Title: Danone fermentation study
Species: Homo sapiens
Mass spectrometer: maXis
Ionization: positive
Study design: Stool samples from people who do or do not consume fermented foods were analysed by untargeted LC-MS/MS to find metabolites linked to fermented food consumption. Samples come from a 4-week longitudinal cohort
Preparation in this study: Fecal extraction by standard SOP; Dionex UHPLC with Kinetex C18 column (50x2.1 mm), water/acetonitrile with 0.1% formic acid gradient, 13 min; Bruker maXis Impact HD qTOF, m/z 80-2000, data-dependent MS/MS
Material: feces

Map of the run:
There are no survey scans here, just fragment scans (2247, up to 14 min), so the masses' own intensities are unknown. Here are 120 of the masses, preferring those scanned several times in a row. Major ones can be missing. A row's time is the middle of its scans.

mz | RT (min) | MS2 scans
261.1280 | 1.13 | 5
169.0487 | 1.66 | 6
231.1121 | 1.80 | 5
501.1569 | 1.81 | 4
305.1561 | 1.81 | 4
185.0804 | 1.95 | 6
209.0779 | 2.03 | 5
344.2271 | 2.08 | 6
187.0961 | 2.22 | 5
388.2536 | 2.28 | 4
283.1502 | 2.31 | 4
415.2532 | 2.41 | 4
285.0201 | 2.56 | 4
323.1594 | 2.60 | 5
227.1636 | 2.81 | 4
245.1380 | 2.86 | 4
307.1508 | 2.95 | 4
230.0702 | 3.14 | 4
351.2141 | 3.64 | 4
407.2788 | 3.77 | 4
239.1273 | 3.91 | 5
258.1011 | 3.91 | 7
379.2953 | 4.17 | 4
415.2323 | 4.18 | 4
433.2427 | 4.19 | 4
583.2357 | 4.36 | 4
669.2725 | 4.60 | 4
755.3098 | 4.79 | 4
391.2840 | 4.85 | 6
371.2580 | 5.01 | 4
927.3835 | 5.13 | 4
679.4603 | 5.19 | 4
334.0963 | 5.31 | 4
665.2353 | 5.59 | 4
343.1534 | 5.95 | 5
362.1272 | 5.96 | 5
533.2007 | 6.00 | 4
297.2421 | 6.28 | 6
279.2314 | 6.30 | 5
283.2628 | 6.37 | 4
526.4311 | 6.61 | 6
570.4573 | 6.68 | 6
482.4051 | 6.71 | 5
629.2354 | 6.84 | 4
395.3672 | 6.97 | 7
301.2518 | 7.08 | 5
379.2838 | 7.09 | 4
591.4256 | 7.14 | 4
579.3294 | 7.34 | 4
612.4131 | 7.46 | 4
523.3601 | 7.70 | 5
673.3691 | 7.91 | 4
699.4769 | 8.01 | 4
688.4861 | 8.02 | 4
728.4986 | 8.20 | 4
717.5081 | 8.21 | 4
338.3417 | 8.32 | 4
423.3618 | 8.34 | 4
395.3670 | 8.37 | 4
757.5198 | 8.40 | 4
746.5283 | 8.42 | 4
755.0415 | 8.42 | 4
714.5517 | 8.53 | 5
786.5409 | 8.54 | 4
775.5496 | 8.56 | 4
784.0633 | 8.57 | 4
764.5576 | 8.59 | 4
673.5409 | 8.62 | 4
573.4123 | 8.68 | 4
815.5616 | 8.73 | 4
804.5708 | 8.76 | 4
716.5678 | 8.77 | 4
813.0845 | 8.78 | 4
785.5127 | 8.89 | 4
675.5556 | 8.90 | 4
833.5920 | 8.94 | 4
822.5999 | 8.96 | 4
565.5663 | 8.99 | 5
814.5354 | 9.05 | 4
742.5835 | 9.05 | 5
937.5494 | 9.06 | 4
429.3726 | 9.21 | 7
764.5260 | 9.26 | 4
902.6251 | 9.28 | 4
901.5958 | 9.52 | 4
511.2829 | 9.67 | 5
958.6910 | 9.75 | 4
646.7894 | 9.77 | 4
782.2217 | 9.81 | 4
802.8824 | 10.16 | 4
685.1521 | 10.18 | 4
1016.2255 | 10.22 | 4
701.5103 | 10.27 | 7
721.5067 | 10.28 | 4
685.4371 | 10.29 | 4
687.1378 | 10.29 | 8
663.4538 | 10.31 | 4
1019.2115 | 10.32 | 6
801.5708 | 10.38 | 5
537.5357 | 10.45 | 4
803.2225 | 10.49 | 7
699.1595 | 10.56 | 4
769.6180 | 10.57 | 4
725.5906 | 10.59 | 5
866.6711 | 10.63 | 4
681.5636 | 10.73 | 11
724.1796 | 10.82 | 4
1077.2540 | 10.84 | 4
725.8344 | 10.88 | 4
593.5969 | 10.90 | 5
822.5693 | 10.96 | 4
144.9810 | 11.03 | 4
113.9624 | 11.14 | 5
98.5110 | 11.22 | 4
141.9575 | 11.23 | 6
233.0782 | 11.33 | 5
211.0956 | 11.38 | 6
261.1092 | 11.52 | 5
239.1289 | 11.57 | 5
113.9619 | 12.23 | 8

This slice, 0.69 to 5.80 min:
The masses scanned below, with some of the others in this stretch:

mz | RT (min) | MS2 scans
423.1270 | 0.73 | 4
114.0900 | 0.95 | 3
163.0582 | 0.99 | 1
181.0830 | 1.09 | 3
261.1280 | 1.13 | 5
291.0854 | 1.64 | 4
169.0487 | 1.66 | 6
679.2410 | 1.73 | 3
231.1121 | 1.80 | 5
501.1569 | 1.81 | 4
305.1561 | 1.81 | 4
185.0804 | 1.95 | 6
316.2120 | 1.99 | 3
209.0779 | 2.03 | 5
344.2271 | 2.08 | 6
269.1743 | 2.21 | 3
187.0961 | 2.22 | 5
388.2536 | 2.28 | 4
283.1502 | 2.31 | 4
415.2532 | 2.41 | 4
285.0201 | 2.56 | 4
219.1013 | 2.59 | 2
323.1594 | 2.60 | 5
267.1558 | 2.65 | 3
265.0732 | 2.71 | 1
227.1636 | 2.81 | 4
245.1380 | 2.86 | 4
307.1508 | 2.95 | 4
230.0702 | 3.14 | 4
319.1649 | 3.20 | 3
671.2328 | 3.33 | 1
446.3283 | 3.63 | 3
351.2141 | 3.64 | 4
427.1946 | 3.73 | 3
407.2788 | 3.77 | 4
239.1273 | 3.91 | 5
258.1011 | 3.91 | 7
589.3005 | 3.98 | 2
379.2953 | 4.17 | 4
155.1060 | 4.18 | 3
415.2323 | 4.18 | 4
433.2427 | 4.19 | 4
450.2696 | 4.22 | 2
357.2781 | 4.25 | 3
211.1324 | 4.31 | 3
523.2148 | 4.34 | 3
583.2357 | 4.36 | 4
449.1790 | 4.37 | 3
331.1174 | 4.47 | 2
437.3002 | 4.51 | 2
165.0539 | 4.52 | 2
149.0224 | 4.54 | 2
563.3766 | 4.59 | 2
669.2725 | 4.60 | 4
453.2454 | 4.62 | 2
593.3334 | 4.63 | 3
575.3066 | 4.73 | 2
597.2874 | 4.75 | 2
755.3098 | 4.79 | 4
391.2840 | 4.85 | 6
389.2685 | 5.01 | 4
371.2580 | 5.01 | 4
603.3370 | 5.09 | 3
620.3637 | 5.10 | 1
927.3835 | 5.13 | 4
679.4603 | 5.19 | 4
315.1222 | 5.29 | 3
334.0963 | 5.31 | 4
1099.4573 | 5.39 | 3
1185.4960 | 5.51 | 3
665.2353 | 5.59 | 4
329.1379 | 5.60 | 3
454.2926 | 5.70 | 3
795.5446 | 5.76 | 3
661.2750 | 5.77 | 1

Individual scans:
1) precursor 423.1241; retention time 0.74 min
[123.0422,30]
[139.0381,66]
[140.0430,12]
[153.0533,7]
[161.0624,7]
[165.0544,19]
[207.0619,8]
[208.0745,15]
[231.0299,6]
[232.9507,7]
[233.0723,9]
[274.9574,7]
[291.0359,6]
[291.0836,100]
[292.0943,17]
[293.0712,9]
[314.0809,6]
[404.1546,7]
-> By mass alone: 139.0381 C7H7O3+.

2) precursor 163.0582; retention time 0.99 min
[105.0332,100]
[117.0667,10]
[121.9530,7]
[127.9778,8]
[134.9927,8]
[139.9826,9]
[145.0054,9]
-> Ion formula probably C9H8NO2+. The selected precursor is its M+1 isotope peak.

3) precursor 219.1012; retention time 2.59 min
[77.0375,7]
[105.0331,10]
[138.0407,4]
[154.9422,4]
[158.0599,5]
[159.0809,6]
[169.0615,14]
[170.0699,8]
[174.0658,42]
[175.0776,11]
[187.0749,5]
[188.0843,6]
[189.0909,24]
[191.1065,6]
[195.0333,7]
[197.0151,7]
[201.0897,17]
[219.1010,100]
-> Fragment formulas: 201.0897 C13H13O2+, 189.0909 C12H13O2+. The ion is C13H15O3+.

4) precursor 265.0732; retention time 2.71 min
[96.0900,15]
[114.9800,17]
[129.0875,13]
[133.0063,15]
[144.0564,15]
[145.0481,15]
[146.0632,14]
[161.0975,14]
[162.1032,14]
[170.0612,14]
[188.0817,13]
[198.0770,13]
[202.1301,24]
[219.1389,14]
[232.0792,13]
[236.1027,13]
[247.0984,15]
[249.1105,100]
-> Not annotated.

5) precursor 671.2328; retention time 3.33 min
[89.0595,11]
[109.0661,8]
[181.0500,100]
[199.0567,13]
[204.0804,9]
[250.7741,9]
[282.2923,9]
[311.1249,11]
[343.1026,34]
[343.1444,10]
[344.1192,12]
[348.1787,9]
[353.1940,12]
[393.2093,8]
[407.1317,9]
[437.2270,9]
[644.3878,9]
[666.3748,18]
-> By mass alone: 89.0595 C4H9O2+.

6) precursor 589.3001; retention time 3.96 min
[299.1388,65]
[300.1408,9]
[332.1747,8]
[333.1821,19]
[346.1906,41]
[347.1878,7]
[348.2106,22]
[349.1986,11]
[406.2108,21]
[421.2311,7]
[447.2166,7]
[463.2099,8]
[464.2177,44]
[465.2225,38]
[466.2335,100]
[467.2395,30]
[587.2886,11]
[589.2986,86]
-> Peaks explained: 406.2108 C24H28N3O3+, 349.1986 C20H29O5+, 348.2106 C15H30N3O6+, 346.1906 C22H24N3O+. Ion C33H41N4O6+, likely [M+H]+ of C33H40N4O6; structure open.
Candidates for C33H40N4O6 [M+H]+, with the chance of each:
  CC=C1C(=CC2=NC(=Cc3[nH]c(CC4NC(=O)C(CC)=C4C)c(C)c3CCC(=O)O)C(CCC(=O)O)=C2C)NC(=O)C1C (in silico), p=0.12
  something else, p=0.88

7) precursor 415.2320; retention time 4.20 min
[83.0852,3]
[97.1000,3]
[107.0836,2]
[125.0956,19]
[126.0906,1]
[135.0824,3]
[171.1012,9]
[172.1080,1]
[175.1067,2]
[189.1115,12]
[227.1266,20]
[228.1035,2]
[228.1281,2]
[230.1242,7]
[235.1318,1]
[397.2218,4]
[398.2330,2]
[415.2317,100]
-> The ion is C21H35O8+. May be an in-source fragment.

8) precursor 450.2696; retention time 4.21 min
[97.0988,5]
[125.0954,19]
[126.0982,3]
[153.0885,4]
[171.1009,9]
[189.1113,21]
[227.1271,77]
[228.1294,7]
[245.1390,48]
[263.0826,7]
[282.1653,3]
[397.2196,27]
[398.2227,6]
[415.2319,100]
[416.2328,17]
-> The ion is C21H40NO9+. Class: Glycerolipids.

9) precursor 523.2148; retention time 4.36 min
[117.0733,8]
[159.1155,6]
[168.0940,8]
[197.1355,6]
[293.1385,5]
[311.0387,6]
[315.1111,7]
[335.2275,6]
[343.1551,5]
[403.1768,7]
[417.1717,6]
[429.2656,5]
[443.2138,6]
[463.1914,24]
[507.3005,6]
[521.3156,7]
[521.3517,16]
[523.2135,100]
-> Neutral losses: C2H4O2 to 463.1914. Ion formula probably C24H36NaO11+. This scan alone may not settle the call.

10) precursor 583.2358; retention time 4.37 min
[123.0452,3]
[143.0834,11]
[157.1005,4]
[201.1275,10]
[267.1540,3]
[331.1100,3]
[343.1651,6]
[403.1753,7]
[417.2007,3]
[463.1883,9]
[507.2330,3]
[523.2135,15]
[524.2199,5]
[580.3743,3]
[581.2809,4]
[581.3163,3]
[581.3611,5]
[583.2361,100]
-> Neutral losses: C2H4O2 to 523.2135. The ion is C26H40NaO13+. This scan alone may not settle the call.

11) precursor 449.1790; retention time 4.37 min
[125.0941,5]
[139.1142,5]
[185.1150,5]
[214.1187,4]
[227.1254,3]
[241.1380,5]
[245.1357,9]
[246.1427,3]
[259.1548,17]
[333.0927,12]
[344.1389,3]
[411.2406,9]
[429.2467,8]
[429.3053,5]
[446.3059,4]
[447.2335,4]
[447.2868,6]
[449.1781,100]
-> Ion formula probably C21H30NaO9+. This scan alone may not settle the call.

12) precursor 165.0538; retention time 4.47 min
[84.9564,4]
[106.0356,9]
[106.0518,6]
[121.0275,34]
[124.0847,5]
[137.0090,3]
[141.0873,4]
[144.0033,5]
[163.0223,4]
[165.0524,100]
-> The ion is C9H9O3+. This scan alone may not settle the call.

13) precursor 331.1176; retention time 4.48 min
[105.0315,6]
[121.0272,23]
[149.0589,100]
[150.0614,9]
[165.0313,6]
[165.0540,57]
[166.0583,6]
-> Ion C18H19O6+, likely [M+H]+ of C18H18O6; structure open. Class: Benzene and substituted derivatives. This scan alone may not settle the call.
Candidates for C18H18O6 [M+H]+, with the chance of each:
  O=C(OCCOCCOC(=O)c1ccc(O)cc1)c1ccccc1 (in silico), p=0.15
  O=C(OCCOCCOC(=O)c1ccccc1O)c1ccccc1 (in silico), p=0.06
  something else, p=0.79

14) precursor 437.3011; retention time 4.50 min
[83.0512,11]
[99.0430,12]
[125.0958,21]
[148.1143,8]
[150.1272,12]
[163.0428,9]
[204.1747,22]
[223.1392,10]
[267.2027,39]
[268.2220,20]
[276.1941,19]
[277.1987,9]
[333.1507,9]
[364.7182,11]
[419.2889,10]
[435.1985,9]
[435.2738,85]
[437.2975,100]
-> Neutral losses: H2O to 419.2889. By mass alone: 150.1272 C10H16N+, 125.0958 C8H13O+.

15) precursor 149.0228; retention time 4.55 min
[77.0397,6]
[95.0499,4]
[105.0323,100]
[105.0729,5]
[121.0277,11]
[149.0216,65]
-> Neutral losses: CO to 121.0277, CO2 to 105.0323. Ion formula probably C8H5O3+. This scan alone may not settle the call.

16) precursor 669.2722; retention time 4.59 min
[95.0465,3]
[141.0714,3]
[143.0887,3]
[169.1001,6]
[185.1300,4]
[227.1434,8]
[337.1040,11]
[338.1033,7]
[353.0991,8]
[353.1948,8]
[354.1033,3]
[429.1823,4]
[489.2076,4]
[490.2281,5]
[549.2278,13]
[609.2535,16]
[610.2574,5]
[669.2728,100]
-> Neutral losses: C6H12O6 to 489.2076. Fragments: 549.2278 C26H38NaO11+, 353.1948 C19H29O6+, 169.1001 C13H13+. Ion formula probably C30H46NaO15+.

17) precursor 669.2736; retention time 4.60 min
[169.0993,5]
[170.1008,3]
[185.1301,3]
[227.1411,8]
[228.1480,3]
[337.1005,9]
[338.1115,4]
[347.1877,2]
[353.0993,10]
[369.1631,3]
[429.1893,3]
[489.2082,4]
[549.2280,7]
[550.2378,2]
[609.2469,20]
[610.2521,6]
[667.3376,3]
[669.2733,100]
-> Neutral losses: C6H12O6 to 489.2082. Ion formula probably C30H46NaO15+.

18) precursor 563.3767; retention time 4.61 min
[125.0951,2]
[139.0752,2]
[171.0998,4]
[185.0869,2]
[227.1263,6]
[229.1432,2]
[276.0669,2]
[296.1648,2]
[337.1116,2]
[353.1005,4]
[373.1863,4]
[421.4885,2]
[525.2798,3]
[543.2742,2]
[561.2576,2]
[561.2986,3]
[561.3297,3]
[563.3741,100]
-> The ion is C27H56NaO10+. Another ion of the same compound would help confirm this.

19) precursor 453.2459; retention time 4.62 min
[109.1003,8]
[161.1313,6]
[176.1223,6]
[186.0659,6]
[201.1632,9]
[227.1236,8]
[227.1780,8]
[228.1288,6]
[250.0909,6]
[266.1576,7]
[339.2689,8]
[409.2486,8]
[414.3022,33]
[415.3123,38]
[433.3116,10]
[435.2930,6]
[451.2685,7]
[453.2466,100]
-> By mass alone: 161.1313 C12H17+, 109.1003 C8H13+.

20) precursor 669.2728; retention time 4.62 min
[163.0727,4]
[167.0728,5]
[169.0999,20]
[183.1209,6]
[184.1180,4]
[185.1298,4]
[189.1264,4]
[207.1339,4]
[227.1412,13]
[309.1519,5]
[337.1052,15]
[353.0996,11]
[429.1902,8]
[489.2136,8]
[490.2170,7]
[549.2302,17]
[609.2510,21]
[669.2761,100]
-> Neutral losses: C2H4O2 to 609.2510. By mass alone: 169.0999 C13H13+.

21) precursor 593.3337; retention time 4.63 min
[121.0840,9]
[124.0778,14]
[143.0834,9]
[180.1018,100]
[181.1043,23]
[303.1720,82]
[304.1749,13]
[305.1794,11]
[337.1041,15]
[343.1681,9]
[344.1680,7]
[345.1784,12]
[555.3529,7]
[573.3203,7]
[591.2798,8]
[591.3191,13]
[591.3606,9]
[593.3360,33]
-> Peaks explained: 303.1720 C22H23O+, 180.1018 C10H14NO2+. Ion C33H45N4O6+, likely [M+H]+ of C33H44N4O6; structure open.
Candidates for C33H44N4O6 [M+H]+, with the chance of each:
  Urobilinogen, CCC1=C(C)C(Cc2[nH]c(Cc3[nH]c(CC4NC(=O)C(C)=C4CC)c(C)c3CCC(=O)O)c(CCC(=O)O)c2C)NC1=O, p=0.47
  CCC1=C(C)C(Cc2[nH]c(Cc3[nH]c(CC4NC(=O)C(CC)=C4C)c(C)c3CCC(=O)O)c(CCC(=O)O)c2C)NC1=O, p=0.03
  something else, p=0.50

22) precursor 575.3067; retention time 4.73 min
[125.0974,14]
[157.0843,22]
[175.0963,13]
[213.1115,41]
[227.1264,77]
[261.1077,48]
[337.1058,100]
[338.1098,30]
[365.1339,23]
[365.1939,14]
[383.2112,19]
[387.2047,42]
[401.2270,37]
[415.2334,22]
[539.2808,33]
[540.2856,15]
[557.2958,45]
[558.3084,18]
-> Ion formula probably C28H47O12+. This scan alone may not settle the call.

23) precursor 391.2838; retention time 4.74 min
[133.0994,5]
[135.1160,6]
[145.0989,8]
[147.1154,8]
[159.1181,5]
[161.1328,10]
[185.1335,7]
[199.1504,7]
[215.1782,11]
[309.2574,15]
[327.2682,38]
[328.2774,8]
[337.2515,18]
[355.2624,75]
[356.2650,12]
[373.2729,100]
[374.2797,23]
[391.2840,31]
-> Neutral losses: H2O to 373.2729, 2 H2O to 355.2624, 3 H2O to 337.2515. Peaks explained: 373.2729 C24H37O3+, 355.2624 C24H35O2+, 337.2515 C24H33O+, 215.1782 C16H23+. [M+H]+ of C24H38O4; best candidate, uncertain: 12-Ketolithocholic acid, CC(CCC(=O)O)C1CCC2C3CCC4CC(O)CCC4(C)C3CC(=O)C12C. Class: Steroids and steroid derivatives.
Candidates for C24H38O4 [M+H]+, with the chance of each:
  12-Ketolithocholic acid, CC(CCC(=O)O)C1CCC2C3CCC4CC(O)CCC4(C)C3CC(=O)C12C, p=0.59
  CC(CCC(=O)O)C1CCC2C3CCC4CCCCC4(C)C3C(=O)C(O)C12C, p=0.07
  3beta-Hydroxy-11-oxo-5beta-cholan-24-oic Acid, CC(CCC(=O)O)C1CCC2C3CCC4CC(O)CCC4(C)C3C(=O)CC12C, p=0.04
  3a,7k-chenodeoxy-cholic-acid, CC(CCC(=O)O)C1CCC2C3C(=O)CC4CC(O)CCC4(C)C3CCC12C, p=0.04
  7beta-Hydroxy-12-oxo-5beta-cholan-24-oic Acid, CC(CCC(=O)O)C1CCC2C3C(O)CC4CCCCC4(C)C3CC(=O)C12C, p=0.04
  something else, p=0.22

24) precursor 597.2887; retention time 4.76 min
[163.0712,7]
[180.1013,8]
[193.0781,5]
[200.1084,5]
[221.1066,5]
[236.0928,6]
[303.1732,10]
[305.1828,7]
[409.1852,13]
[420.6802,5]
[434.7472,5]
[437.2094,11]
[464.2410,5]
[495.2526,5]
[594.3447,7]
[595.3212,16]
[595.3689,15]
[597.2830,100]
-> Ion formula probably C28H46NaO12+. Another ion of the same compound would help confirm this.

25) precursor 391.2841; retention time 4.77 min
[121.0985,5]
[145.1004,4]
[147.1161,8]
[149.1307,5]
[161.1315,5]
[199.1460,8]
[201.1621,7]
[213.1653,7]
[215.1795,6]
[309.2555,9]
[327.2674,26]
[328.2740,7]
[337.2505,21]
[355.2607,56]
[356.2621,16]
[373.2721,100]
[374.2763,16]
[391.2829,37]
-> Neutral losses: H2O to 373.2721, 2 H2O to 355.2607, 3 H2O to 337.2505, CH2O2 + H2O to 327.2674. [M+H]+ of C24H38O4; a weak lead is 12-Ketolithocholic acid, CC(CCC(=O)O)C1CCC2C3CCC4CC(O)CCC4(C)C3CC(=O)C12C or something close to it. Class: Steroids and steroid derivatives.
Candidates for C24H38O4 [M+H]+, with the chance of each:
  12-Ketolithocholic acid, CC(CCC(=O)O)C1CCC2C3CCC4CC(O)CCC4(C)C3CC(=O)C12C, p=0.12
  3beta-Hydroxy-11-oxo-5beta-cholan-24-oic Acid, CC(CCC(=O)O)C1CCC2C3CCC4CC(O)CCC4(C)C3C(=O)CC12C, p=0.08
  CC(CCC(=O)O)C1CCC2C3CCC4CCCCC4(C)C3C(=O)C(O)C12C, p=0.04
  3a,7k-chenodeoxy-cholic-acid, CC(CCC(=O)O)C1CCC2C3C(=O)CC4CC(O)CCC4(C)C3CCC12C, p=0.04
  something else, p=0.72

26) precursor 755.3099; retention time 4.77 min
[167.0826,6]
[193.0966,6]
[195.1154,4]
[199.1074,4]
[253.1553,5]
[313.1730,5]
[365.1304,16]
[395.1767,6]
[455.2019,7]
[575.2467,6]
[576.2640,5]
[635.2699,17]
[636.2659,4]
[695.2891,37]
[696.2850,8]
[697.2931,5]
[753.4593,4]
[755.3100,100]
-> Neutral losses: C6H12O6 to 575.2467. Ion formula probably C34H52NaO17+. This scan alone may not settle the call.

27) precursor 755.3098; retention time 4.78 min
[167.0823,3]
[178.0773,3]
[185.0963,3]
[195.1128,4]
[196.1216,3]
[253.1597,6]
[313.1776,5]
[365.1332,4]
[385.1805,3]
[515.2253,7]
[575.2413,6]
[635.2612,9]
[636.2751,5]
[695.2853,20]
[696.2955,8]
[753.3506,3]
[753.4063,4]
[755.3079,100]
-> Neutral losses: C2H4O2 to 695.2853. Ion formula probably C34H52NaO17+. This scan alone may not settle the call.

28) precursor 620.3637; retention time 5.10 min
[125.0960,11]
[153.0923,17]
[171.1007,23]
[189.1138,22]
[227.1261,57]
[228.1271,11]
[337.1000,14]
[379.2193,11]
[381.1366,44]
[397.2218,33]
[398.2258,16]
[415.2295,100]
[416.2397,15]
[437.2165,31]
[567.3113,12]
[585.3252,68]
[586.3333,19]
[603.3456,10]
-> The ion is C30H54NO12+.

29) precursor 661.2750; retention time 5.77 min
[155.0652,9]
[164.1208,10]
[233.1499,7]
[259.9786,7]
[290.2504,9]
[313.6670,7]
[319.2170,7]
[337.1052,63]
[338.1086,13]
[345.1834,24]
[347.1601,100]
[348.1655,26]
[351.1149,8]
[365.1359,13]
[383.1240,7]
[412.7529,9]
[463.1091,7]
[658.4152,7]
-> Ion C32H40F3N6O4S+; neutral C32H39F3N6O4S, RDBE 15; structure open.

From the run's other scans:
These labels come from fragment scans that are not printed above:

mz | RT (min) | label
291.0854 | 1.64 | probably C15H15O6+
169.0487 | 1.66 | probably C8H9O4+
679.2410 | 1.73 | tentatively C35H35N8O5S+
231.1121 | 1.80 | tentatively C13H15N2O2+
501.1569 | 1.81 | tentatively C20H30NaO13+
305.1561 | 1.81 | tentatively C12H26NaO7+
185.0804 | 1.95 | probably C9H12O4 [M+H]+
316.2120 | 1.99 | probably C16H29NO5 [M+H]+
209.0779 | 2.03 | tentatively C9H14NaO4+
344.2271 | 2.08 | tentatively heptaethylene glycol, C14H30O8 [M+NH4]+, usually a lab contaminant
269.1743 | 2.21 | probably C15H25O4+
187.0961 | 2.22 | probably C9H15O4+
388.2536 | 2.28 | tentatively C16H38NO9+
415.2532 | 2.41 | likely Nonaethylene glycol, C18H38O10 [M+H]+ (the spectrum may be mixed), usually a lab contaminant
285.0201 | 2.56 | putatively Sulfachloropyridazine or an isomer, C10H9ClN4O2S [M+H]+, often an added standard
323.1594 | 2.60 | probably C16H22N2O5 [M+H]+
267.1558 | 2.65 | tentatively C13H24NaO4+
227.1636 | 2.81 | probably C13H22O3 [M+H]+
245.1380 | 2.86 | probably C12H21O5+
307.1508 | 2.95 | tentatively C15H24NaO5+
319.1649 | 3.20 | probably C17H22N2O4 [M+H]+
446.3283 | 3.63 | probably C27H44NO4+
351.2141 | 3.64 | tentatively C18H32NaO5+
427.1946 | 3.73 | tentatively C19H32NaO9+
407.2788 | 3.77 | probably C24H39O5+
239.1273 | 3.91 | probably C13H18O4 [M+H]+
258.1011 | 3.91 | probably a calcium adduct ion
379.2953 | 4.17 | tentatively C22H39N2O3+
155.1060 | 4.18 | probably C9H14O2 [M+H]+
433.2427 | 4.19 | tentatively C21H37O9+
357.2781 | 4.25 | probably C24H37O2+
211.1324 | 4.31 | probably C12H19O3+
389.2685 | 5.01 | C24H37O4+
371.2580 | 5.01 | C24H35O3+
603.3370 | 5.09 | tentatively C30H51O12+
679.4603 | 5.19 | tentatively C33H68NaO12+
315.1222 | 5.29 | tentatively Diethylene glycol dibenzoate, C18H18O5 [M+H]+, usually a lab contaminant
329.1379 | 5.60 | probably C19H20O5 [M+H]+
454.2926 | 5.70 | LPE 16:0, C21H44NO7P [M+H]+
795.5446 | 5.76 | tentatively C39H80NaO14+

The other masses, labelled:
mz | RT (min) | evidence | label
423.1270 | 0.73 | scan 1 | unknown
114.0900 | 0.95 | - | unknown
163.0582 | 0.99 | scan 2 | perhaps an isotope peak of C9H8NO2+
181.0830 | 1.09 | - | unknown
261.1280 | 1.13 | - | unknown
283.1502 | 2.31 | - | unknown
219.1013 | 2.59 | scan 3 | C13H15O3+
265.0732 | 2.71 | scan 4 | unknown
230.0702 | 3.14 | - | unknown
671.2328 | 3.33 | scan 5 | unknown
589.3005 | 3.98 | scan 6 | probably C33H40N4O6 [M+H]+
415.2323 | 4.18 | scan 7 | C21H35O8+
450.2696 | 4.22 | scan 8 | C21H40NO9+
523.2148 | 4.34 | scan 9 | tentatively C24H36NaO11+
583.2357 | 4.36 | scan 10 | probably C26H40NaO13+
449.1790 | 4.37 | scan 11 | tentatively C21H30NaO9+
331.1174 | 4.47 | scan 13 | probably C18H18O6 [M+H]+
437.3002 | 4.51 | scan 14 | unknown
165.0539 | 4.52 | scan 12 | probably C9H9O3+
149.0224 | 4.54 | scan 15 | tentatively C8H5O3+
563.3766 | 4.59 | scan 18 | probably C27H56NaO10+
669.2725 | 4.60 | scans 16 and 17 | tentatively C30H46NaO15+
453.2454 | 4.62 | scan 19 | unknown
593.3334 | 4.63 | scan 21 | probably C33H44N4O6 [M+H]+
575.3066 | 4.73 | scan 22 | tentatively C28H47O12+
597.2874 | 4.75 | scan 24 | tentatively C28H46NaO12+
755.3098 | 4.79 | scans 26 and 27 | tentatively C34H52NaO17+
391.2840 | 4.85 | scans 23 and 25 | tentatively 12-Ketolithocholic acid, C24H38O4 [M+H]+
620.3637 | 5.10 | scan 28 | C30H54NO12+
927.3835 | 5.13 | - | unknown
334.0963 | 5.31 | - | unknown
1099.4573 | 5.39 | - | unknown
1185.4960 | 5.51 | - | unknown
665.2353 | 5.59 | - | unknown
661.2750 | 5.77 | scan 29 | C32H40F3N6O4S+